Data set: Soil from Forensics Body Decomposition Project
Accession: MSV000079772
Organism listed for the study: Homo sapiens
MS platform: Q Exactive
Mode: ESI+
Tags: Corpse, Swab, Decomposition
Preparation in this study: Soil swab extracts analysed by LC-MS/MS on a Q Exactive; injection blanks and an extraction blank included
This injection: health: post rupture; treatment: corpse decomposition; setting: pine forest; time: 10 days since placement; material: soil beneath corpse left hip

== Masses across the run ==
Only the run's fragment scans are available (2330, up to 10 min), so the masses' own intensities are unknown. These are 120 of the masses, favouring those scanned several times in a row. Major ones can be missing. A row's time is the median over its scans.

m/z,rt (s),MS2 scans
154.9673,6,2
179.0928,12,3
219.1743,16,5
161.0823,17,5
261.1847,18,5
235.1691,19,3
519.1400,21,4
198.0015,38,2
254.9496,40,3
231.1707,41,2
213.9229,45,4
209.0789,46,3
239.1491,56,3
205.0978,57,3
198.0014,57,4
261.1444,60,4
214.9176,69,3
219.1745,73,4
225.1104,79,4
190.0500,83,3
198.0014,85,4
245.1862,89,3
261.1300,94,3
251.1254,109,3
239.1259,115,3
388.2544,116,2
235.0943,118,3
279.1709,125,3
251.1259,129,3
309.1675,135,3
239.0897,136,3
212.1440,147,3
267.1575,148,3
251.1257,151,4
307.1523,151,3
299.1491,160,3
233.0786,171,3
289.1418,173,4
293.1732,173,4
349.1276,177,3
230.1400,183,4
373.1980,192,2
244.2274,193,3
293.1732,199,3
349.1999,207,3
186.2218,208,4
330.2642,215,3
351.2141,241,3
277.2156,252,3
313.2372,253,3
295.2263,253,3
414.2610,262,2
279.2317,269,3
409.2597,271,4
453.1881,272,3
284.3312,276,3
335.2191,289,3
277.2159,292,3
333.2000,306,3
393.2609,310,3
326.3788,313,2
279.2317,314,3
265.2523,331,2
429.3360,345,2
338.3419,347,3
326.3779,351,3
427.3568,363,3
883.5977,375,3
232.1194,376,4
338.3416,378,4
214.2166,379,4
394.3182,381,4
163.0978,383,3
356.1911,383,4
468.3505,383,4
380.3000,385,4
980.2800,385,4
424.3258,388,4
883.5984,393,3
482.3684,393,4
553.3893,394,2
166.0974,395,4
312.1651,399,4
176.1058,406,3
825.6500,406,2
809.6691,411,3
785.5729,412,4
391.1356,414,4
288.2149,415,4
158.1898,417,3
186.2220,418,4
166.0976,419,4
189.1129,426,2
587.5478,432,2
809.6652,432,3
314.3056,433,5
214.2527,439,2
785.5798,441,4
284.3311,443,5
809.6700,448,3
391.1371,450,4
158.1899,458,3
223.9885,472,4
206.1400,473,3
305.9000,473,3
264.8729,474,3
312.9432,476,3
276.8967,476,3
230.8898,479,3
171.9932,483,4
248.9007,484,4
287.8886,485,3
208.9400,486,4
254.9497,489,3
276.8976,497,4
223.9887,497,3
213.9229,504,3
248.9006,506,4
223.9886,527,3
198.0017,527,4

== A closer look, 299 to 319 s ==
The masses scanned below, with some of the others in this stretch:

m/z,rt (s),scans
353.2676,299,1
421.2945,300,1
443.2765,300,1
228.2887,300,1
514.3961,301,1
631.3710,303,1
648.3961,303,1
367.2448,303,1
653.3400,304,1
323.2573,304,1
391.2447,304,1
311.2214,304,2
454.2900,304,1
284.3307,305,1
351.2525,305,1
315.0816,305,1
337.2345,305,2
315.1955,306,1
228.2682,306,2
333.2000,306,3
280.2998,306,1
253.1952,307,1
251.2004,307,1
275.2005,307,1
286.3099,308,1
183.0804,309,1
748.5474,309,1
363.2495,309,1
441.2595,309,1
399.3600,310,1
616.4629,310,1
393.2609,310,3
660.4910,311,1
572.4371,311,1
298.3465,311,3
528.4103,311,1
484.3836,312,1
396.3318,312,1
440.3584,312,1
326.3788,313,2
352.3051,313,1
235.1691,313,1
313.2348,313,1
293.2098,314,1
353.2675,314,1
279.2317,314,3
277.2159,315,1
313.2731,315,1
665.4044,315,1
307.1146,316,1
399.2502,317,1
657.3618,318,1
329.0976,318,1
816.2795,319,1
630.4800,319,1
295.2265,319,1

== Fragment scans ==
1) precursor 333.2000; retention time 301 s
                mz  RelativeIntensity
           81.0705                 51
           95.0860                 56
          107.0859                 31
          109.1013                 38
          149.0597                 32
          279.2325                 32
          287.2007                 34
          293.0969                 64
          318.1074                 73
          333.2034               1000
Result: Small ions: 109.1013 C8H13+, 107.0859 C8H11+, 95.0860 C7H11+, 81.0705 C6H9+. Formula: undetermined. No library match.

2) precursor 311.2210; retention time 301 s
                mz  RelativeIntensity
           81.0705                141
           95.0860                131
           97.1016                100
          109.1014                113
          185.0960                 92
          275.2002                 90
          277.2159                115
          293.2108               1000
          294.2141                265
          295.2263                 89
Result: The ion is C18H31O4+. (p = 1.00).
Peak assignments:
293.2108: C18H29O3+ (loss of H2O)
275.2002: C18H27O2+ (loss of 2 H2O)
109.1014: C8H13+
97.1016: C7H13+
95.0860: C7H11+
81.0705: C6H9+

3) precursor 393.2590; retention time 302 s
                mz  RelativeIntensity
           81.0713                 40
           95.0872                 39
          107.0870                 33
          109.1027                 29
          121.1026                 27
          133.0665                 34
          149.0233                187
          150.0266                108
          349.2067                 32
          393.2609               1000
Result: Formula: undetermined. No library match.

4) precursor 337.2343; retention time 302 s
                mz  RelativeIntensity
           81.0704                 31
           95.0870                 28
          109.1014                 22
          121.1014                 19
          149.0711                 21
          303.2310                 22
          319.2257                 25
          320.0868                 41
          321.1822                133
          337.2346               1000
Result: The ion is C18H34NaO4+. This scan alone may not settle the call.

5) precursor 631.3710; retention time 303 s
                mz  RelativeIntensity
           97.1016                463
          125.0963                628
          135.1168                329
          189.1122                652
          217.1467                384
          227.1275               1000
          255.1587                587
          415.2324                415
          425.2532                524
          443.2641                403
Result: Tentative composition C32H55O12+. Another ion of the same compound would help confirm this. (p = 0.85).
Peak assignments:
443.2641: C23H39O8+ (loss of C9H16O4)
425.2532: C23H37O7+
415.2324: C21H35O8+
255.1587: C14H23O4+
227.1275: C12H19O4+
189.1122: C9H17O4+
135.1168: C10H15+
125.0963: C8H13O+
97.1016: C7H13+

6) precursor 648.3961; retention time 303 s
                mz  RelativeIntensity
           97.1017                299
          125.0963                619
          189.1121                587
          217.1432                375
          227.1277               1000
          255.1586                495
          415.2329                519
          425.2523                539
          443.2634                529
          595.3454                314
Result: Tentative composition C32H58NO12+.
Peak assignments:
595.3454: C32H51O10+ (loss of 2 H2O + NH3)
443.2634: C23H39O8+
425.2523: C23H37O7+
415.2329: C21H35O8+
255.1586: C14H23O4+
227.1277: C12H19O4+
217.1432: C11H21O4+
189.1121: C9H17O4+
125.0963: C8H13O+
97.1017: C7H13+

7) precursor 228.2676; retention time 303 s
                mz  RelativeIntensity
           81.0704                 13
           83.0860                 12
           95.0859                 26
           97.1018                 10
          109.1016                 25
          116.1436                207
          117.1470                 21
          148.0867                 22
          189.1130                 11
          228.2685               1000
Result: The ion is C15H34N+. (p = 0.98).
Peak assignments:
228.2685: C15H34N+ (precursor)
116.1436: C7H18N+ (loss of C8H16)
97.1018: C7H13+
83.0860: C6H11+

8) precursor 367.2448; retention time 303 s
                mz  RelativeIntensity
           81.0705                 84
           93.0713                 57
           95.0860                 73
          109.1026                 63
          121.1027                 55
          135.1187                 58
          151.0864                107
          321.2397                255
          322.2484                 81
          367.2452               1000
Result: Tentative composition C19H36NaO5+. This scan alone may not settle the call.

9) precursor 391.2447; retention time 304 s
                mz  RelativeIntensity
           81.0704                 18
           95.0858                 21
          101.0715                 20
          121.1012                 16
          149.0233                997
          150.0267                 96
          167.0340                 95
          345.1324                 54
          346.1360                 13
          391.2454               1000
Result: Tentative composition C21H36NaO5+. (p = 0.72).
Peak assignments:
391.2454: C21H36NaO5+ (precursor)
167.0340: C8H7O4+
149.0233: C8H5O3+

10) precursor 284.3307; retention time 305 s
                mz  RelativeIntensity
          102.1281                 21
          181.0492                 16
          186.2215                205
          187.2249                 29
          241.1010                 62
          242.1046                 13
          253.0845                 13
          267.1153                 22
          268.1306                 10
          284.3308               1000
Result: Tentative composition C19H42N+. This scan alone may not settle the call. (p = 0.82).
Peak assignments:
284.3308: C19H42N+ (precursor)
186.2215: C12H28N+ (loss of C7H14)
102.1281: C6H16N+ (loss of C13H26)

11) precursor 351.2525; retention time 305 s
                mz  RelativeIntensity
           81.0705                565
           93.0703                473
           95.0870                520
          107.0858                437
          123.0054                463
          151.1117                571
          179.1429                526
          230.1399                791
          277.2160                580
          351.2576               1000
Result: Small ions: 107.0858 C8H11+, 93.0703 C7H9+, 81.0705 C6H9+. Formula: undetermined. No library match.

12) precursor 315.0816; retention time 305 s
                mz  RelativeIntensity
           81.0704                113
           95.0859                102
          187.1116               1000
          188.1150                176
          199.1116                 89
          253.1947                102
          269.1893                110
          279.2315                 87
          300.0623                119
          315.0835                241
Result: Small ions: 95.0859 C7H11+, 81.0704 C6H9+. Formula: undetermined. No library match.

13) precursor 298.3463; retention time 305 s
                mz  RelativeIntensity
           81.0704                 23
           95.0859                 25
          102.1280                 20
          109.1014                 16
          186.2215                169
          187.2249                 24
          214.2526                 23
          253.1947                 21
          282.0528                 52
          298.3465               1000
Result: Tentative composition C20H44N+. (p = 0.78).
Peak assignments:
298.3465: C20H44N+ (precursor)
214.2526: C14H32N+ (loss of C6H12)
186.2215: C12H28N+ (loss of C8H16)
102.1280: C6H16N+ (loss of C14H28)

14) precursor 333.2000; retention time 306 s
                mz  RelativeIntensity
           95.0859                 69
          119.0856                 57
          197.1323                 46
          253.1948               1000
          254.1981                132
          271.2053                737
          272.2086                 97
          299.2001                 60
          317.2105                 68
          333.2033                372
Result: Tentative composition C19H29N2OS+. (p = 0.53).
Ranked candidates for C19H28N2OS [M+H]+:
CC12CCC3C(CCC4CC(O)CCC43C)C1Cc1snnc12 (14%)
not listed (86%)
Peak assignments:
333.2033: C19H29N2OS+ (precursor)
271.2053: C19H27O+ (loss of H2N2S)
253.1948: C19H25+ (loss of H4N2OS)
197.1323: C15H17+ (loss of C4H12N2OS)
119.0856: C9H11+
95.0859: C7H11+

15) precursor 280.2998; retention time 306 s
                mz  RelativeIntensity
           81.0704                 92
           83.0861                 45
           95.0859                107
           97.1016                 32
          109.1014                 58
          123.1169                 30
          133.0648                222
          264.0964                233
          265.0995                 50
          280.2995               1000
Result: Tentative composition C19H38N+.

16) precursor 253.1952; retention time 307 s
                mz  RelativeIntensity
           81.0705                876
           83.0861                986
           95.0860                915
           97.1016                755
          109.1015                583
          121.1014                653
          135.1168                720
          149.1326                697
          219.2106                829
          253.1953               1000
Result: The ion is C19H25+. This scan alone may not settle the call. (p = 0.93).
Peak assignments:
253.1953: C19H25+ (precursor)
149.1326: C11H17+ (loss of C8H8)
135.1168: C10H15+ (loss of C9H10)
121.1014: C9H13+ (loss of C10H12)
109.1015: C8H13+ (loss of C11H12)
97.1016: C7H13+ (loss of C12H12)
95.0860: C7H11+ (loss of C12H14)
83.0861: C6H11+ (loss of C13H14)
81.0705: C6H9+ (loss of C13H16)

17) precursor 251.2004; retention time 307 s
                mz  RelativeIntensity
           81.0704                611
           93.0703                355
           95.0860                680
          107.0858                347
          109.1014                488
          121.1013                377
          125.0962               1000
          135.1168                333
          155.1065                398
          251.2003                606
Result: The ion is C16H27O2+. (p = 1.00).
Peak assignments:
251.2003: C16H27O2+ (precursor)
155.1065: C9H15O2+ (loss of C7H12)
135.1168: C10H15+ (loss of C6H12O2)
125.0962: C8H13O+ (loss of C8H14O)
121.1013: C9H13+ (loss of C7H14O2)
109.1014: C8H13+ (loss of C8H14O2)
107.0858: C8H11+ (loss of C8H16O2)
95.0860: C7H11+ (loss of C9H16O2)
93.0703: C7H9+ (loss of C9H18O2)
81.0704: C6H9+ (loss of C10H18O2)

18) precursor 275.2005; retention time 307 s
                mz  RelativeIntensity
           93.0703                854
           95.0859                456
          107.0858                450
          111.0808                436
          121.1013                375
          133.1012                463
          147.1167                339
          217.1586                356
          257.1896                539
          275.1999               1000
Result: The ion is C18H27O2+. (p = 1.00).
Peak assignments:
275.1999: C18H27O2+ (precursor)
257.1896: C18H25O+ (loss of H2O)
217.1586: C15H21O+ (loss of C3H6O)
147.1167: C11H15+ (loss of C7H12O2)
133.1012: C10H13+ (loss of C8H14O2)
121.1013: C9H13+ (loss of C9H14O2)
111.0808: C7H11O+ (loss of C11H16O)
107.0858: C8H11+ (loss of C10H16O2)
95.0859: C7H11+ (loss of C11H16O2)
93.0703: C7H9+ (loss of C11H18O2)

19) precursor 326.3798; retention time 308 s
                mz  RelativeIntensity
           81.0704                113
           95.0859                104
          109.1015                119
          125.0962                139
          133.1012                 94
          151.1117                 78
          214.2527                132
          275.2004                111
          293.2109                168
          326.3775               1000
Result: Tentative composition C22H48N+. This scan alone may not settle the call.

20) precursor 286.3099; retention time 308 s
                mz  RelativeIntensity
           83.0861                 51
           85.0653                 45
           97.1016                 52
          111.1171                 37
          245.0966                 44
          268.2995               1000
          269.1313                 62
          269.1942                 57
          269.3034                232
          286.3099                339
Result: Mass differences fit H2O to 268.2995. Formula candidates: C18H40NO+, score 0.91. Top candidate: [M+H]+ of C18H39NO. Under C18H40NO+: peaks explained: 268.2995 C18H38N+, 97.1016 C7H13+, 85.0653 C5H9O+, 83.0861 C6H11+. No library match.

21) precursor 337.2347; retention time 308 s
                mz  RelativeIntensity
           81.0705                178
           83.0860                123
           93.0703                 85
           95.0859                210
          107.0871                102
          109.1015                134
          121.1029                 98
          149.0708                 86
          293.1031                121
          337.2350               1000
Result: The ion is C18H34NaO4+. This scan alone may not settle the call.

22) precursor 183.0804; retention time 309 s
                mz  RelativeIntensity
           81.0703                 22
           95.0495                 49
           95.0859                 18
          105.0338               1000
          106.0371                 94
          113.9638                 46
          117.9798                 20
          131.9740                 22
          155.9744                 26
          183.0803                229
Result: [M+H]+ of C13H10O, probably Benzophenone, O=C(c1ccccc1)c1ccccc1. (p = 0.78). Likely class: Benzene and substituted derivatives.
Ranked candidates for C13H10O [M+H]+:
Benzophenone, O=C(c1ccccc1)c1ccccc1 (78%)
not listed (22%)
Peak assignments:
183.0803: C13H11O+ (precursor)
105.0338: C7H5O+ benzoyl
95.0495: C6H7O+ (loss of C7H4)

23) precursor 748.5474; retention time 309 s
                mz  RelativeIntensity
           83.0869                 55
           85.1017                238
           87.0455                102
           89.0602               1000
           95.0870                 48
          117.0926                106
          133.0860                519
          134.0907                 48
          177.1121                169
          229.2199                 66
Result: Small ions: 89.0602 C4H9O2+, 85.1017 C6H13+. Commonly read as 89.0602 (polyethylene glycol unit), though other structures fit. Formula: undetermined. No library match.

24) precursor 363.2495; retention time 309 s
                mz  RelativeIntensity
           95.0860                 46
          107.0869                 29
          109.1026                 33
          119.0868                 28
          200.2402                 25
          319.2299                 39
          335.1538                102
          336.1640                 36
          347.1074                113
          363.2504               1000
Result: Small ions: 119.0868 C9H11+, 95.0860 C7H11+. Formula: undetermined. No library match.

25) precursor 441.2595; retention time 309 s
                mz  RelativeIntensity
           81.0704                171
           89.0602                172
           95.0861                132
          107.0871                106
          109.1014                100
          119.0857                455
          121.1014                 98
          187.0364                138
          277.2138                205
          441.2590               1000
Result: Small ions: 121.1014 C9H13+, 119.0857 C9H11+, 109.1014 C8H13+, 95.0861 C7H11+, 89.0602 C4H9O2+, 81.0704 C6H9+. Commonly read as 89.0602 (polyethylene glycol unit), though other structures fit. Formula: undetermined. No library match.

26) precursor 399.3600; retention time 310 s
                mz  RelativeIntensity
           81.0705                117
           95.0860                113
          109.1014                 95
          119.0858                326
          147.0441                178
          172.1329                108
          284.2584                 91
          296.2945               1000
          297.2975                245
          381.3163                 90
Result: Small ions: 119.0858 C9H11+, 109.1014 C8H13+, 95.0860 C7H11+, 81.0705 C6H9+. Formula candidates: C23H47N2O3+, score 0.13. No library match. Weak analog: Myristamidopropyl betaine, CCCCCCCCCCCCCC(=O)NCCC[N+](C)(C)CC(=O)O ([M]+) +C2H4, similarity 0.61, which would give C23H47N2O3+.

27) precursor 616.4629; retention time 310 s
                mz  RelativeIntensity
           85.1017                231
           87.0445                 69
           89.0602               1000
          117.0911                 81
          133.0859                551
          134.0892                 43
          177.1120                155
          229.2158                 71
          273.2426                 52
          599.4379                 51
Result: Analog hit: Polidocanol | CCCCCCCCCCCCOCCOCCOCCOCCOCCOCCOCCOCCOCCO | [M+NH4]+ | delta +15.9949 | +O. That gives C30H62O11 ([M+NH4]+). Probably an extra oxygen (hydroxylated or oxidized form); the site is not known. Treat the relationship as a lead only.
Peak assignments:
599.4379: C30H63O11+ (loss of NH3)
273.2426: C16H33O3+
229.2158: C14H29O2+
177.1120: C8H17O4+
133.0859: C6H13O3+
117.0911: C6H13O2+
89.0602: C4H9O2+
87.0445: C4H7O2+
85.1017: C6H13+

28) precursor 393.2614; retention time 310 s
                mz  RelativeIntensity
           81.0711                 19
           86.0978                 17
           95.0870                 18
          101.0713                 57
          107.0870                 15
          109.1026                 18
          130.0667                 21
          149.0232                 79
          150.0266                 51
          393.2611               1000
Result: Small ions: 101.0713 C4H9N2O+. Formula: undetermined. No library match.

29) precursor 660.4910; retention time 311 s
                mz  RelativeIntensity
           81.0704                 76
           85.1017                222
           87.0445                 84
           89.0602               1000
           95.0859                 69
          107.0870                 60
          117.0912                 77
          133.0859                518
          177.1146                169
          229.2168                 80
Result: [M+NH4]+ of C32H66O12; a weak lead is CCCCCCCCCCOCCOCCOCCOCCOCCOCCOCCOCCOCCOCCOCCO or something close to it. (p = 0.55).
Peak assignments:
229.2168: C14H29O2+
177.1146: C11H15NO+•
133.0859: C6H13O3+
117.0912: C6H13O2+
95.0859: C7H11+
89.0602: C4H9O2+
87.0445: C4H7O2+
85.1017: C6H13+
81.0704: C6H9+

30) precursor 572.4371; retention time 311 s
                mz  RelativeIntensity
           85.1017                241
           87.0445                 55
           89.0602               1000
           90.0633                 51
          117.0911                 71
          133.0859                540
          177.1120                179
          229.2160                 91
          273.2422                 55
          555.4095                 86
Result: [M+NH4]+ of C28H58O10; a weak lead is CCCCCCCCCCOCCOCCOCCOCCOCCOCCOCCOCCOCCO or something close to it. (p = 0.51).
Peak assignments:
555.4095: C28H59O10+ (loss of NH3)
273.2422: C16H33O3+
229.2160: C14H29O2+
177.1120: C8H17O4+
133.0859: C6H13O3+
117.0911: C6H13O2+
89.0602: C4H9O2+
87.0445: C4H7O2+
85.1017: C6H13+

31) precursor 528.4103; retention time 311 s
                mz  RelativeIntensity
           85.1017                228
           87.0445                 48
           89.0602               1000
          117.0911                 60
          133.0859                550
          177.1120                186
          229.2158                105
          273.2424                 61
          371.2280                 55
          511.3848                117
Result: Likely formula C26H54O9 ([M+NH4]+, ion C26H58NO9+). (p = 0.99).
Ranked candidates for C26H54O9 [M+NH4]+:
CCCCCCCCCCOCCOCCOCCOCCOCCOCCOCCOCCO (46%)
CC(C)CCCCCCCOCCOCCOCCOCCOCCOCCOCCOCCO (5%)
not listed (49%)
Peak assignments:
511.3848: C26H55O9+ (loss of NH3)
371.2280: C16H35O9+ (loss of C10H23N)
273.2424: C16H33O3+
229.2158: C14H29O2+
177.1120: C8H17O4+
133.0859: C6H13O3+
117.0911: C6H13O2+
89.0602: C4H9O2+
87.0445: C4H7O2+
85.1017: C6H13+

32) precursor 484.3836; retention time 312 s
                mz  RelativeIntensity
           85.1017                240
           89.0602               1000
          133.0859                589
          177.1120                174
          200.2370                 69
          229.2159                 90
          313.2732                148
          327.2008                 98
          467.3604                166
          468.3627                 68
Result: [M+NH4]+ of C24H50O8; a weak lead is CCCCCCCCCCOCCOCCOCCOCCOCCOCCOCCO or something close to it. (p = 0.64). Likely class: Organooxygen compounds.
Peak assignments:
467.3604: C24H51O8+ (loss of NH3)
327.2008: C14H31O8+ (loss of C10H23N)
229.2159: C14H29O2+
200.2370: C13H30N+
177.1120: C8H17O4+
133.0859: C6H13O3+
89.0602: C4H9O2+
85.1017: C6H13+

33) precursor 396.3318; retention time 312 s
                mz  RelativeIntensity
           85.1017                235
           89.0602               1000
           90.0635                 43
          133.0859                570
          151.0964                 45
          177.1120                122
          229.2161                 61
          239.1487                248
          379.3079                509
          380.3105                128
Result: [M+NH4]+ of C20H42O6; a weak lead is 2-[2-[2-[2-(2-decoxyethoxy)ethoxy]ethoxy]ethoxy]ethanol, CCCCCCCCCCOCCOCCOCCOCCOCCO or something close to it. (p = 0.51).
Peak assignments:
379.3079: C20H43O6+ (loss of NH3)
239.1487: C10H23O6+ (loss of C10H23N)
177.1120: C8H17O4+
151.0964: C6H15O4+
133.0859: C6H13O3+
89.0602: C4H9O2+
85.1017: C6H13+

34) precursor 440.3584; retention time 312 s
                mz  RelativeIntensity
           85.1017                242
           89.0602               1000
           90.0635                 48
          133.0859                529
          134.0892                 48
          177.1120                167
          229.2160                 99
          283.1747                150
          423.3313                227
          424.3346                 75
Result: Likely formula C22H46O7 ([M+NH4]+, ion C22H50NO7+). (p = 0.99).
Ranked candidates for C22H46O7 [M+NH4]+:
CCCCCCCCCCOCCOCCOCCOCCOCCOCCO (45%)
CC(C)CCCCCCCOCCOCCOCCOCCOCCOCCO (6%)
not listed (49%)
Peak assignments:
423.3313: C22H47O7+ (loss of NH3)
283.1747: C12H27O7+ (loss of C10H23N)
229.2160: C14H29O2+
177.1120: C8H17O4+
133.0859: C6H13O3+
89.0602: C4H9O2+
85.1017: C6H13+

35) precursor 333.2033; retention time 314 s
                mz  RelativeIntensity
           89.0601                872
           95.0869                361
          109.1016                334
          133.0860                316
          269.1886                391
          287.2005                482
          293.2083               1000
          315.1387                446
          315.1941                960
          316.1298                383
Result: Mass differences fit H2O to 315.1941, CH2O2 + H2O to 269.1886. Formula candidates: C15H29N2O6+, score 0.63; C18H30NaO4+, score 0.24. Top candidate: [M+H]+ of C15H28N2O6. Under C15H29N2O6+: fragments: 315.1941 C15H27N2O5+, 133.0860 C6H13O3+, 109.1016 C8H13+, 89.0601 C4H9O2+. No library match.

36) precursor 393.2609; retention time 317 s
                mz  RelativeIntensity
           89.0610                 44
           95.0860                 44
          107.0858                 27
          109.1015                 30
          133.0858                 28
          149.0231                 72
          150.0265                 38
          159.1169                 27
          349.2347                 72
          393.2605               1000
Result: Tentative composition C21H38NaO5+. This scan alone may not settle the call.

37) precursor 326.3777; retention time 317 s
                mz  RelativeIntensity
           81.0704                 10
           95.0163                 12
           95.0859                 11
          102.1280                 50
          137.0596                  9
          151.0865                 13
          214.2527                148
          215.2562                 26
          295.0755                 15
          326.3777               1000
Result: The ion is C22H48N+. (p = 0.95).
Peak assignments:
326.3777: C22H48N+ (precursor)
214.2527: C14H32N+ (loss of C8H16)
102.1280: C6H16N+

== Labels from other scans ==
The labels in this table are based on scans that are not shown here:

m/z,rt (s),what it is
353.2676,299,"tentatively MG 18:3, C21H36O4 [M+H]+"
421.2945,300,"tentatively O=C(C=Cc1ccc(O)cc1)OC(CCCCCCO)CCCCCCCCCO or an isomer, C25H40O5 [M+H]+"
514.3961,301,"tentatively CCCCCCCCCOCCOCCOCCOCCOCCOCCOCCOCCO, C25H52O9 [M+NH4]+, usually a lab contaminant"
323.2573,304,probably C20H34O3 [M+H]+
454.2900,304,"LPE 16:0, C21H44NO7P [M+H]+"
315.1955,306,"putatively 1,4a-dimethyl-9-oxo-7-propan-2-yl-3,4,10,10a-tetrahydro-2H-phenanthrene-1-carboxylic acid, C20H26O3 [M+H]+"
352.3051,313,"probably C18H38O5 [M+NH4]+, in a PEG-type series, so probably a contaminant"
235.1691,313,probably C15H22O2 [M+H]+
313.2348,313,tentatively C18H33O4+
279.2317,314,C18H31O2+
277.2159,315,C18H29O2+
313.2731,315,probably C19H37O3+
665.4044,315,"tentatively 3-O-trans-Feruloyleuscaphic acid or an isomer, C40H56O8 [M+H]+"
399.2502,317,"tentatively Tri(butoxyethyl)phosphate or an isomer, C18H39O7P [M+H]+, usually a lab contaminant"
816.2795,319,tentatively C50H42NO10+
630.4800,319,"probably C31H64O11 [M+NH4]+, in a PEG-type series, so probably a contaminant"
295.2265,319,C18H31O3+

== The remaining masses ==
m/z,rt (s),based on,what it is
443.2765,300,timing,probably [M+Na]+ of the molecule that gives 421.2945 (tentatively O=C(C=Cc1ccc(O)cc1)OC(CCCCCCO)CCCCCCCCCO or an isomer)
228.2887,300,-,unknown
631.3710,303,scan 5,tentatively C32H55O12+
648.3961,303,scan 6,tentatively C32H58NO12+
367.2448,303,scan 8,tentatively C19H36NaO5+
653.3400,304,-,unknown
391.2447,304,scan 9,tentatively C21H36NaO5+
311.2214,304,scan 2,C18H31O4+
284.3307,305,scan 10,tentatively C19H42N+
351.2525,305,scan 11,unknown
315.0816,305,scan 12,unknown
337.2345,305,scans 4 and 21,probably C18H34NaO4+
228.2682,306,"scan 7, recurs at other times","C15H34N+ (perhaps background, or a peak's tail)"
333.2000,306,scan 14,tentatively C19H29N2OS+
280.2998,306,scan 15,tentatively C19H38N+
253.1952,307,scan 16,probably C19H25+
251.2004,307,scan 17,C16H27O2+
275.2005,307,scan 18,C18H27O2+
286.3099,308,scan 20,unknown
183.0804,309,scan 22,"likely Benzophenone, C13H10O [M+H]+, usually a lab contaminant"
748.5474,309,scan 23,unknown
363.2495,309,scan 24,unknown
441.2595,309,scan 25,unknown
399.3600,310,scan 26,unknown
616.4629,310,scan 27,"probably C30H62O11 [M+NH4]+, in a PEG-type series, so probably a contaminant"
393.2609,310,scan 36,tentatively C21H38NaO5+
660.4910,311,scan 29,"tentatively CCCCCCCCCCOCCOCCOCCOCCOCCOCCOCCOCCOCCOCCOCCO or an isomer, C32H66O12 [M+NH4]+, usually a lab contaminant"
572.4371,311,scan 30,"tentatively CCCCCCCCCCOCCOCCOCCOCCOCCOCCOCCOCCOCCO or an isomer, C28H58O10 [M+NH4]+, usually a lab contaminant"
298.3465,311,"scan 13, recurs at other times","tentatively C20H44N+ (perhaps background, or a peak's tail)"
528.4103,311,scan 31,"probably C26H54O9 [M+NH4]+, in a PEG-type series, so probably a contaminant"
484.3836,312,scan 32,"tentatively CCCCCCCCCCOCCOCCOCCOCCOCCOCCOCCO or an isomer, C24H50O8 [M+NH4]+, usually a lab contaminant"
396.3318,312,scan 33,"tentatively 2-[2-[2-[2-(2-decoxyethoxy)ethoxy]ethoxy]ethoxy]ethanol or an isomer, C20H42O6 [M+NH4]+, usually a lab contaminant"
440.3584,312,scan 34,"probably C22H46O7 [M+NH4]+, in a PEG-type series, so probably a contaminant"
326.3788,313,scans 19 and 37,tentatively C22H48N+
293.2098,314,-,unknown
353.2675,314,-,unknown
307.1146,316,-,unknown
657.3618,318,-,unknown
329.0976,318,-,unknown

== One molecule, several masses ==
- At 300 s, 2 masses probably come from one molecule, tentatively O=C(C=Cc1ccc(O)cc1)OC(CCCCCCO)CCCCCCCCCO or an isomer (C25H40O5): 421.2945 [M+H]+ and 443.2765 [M+Na]+.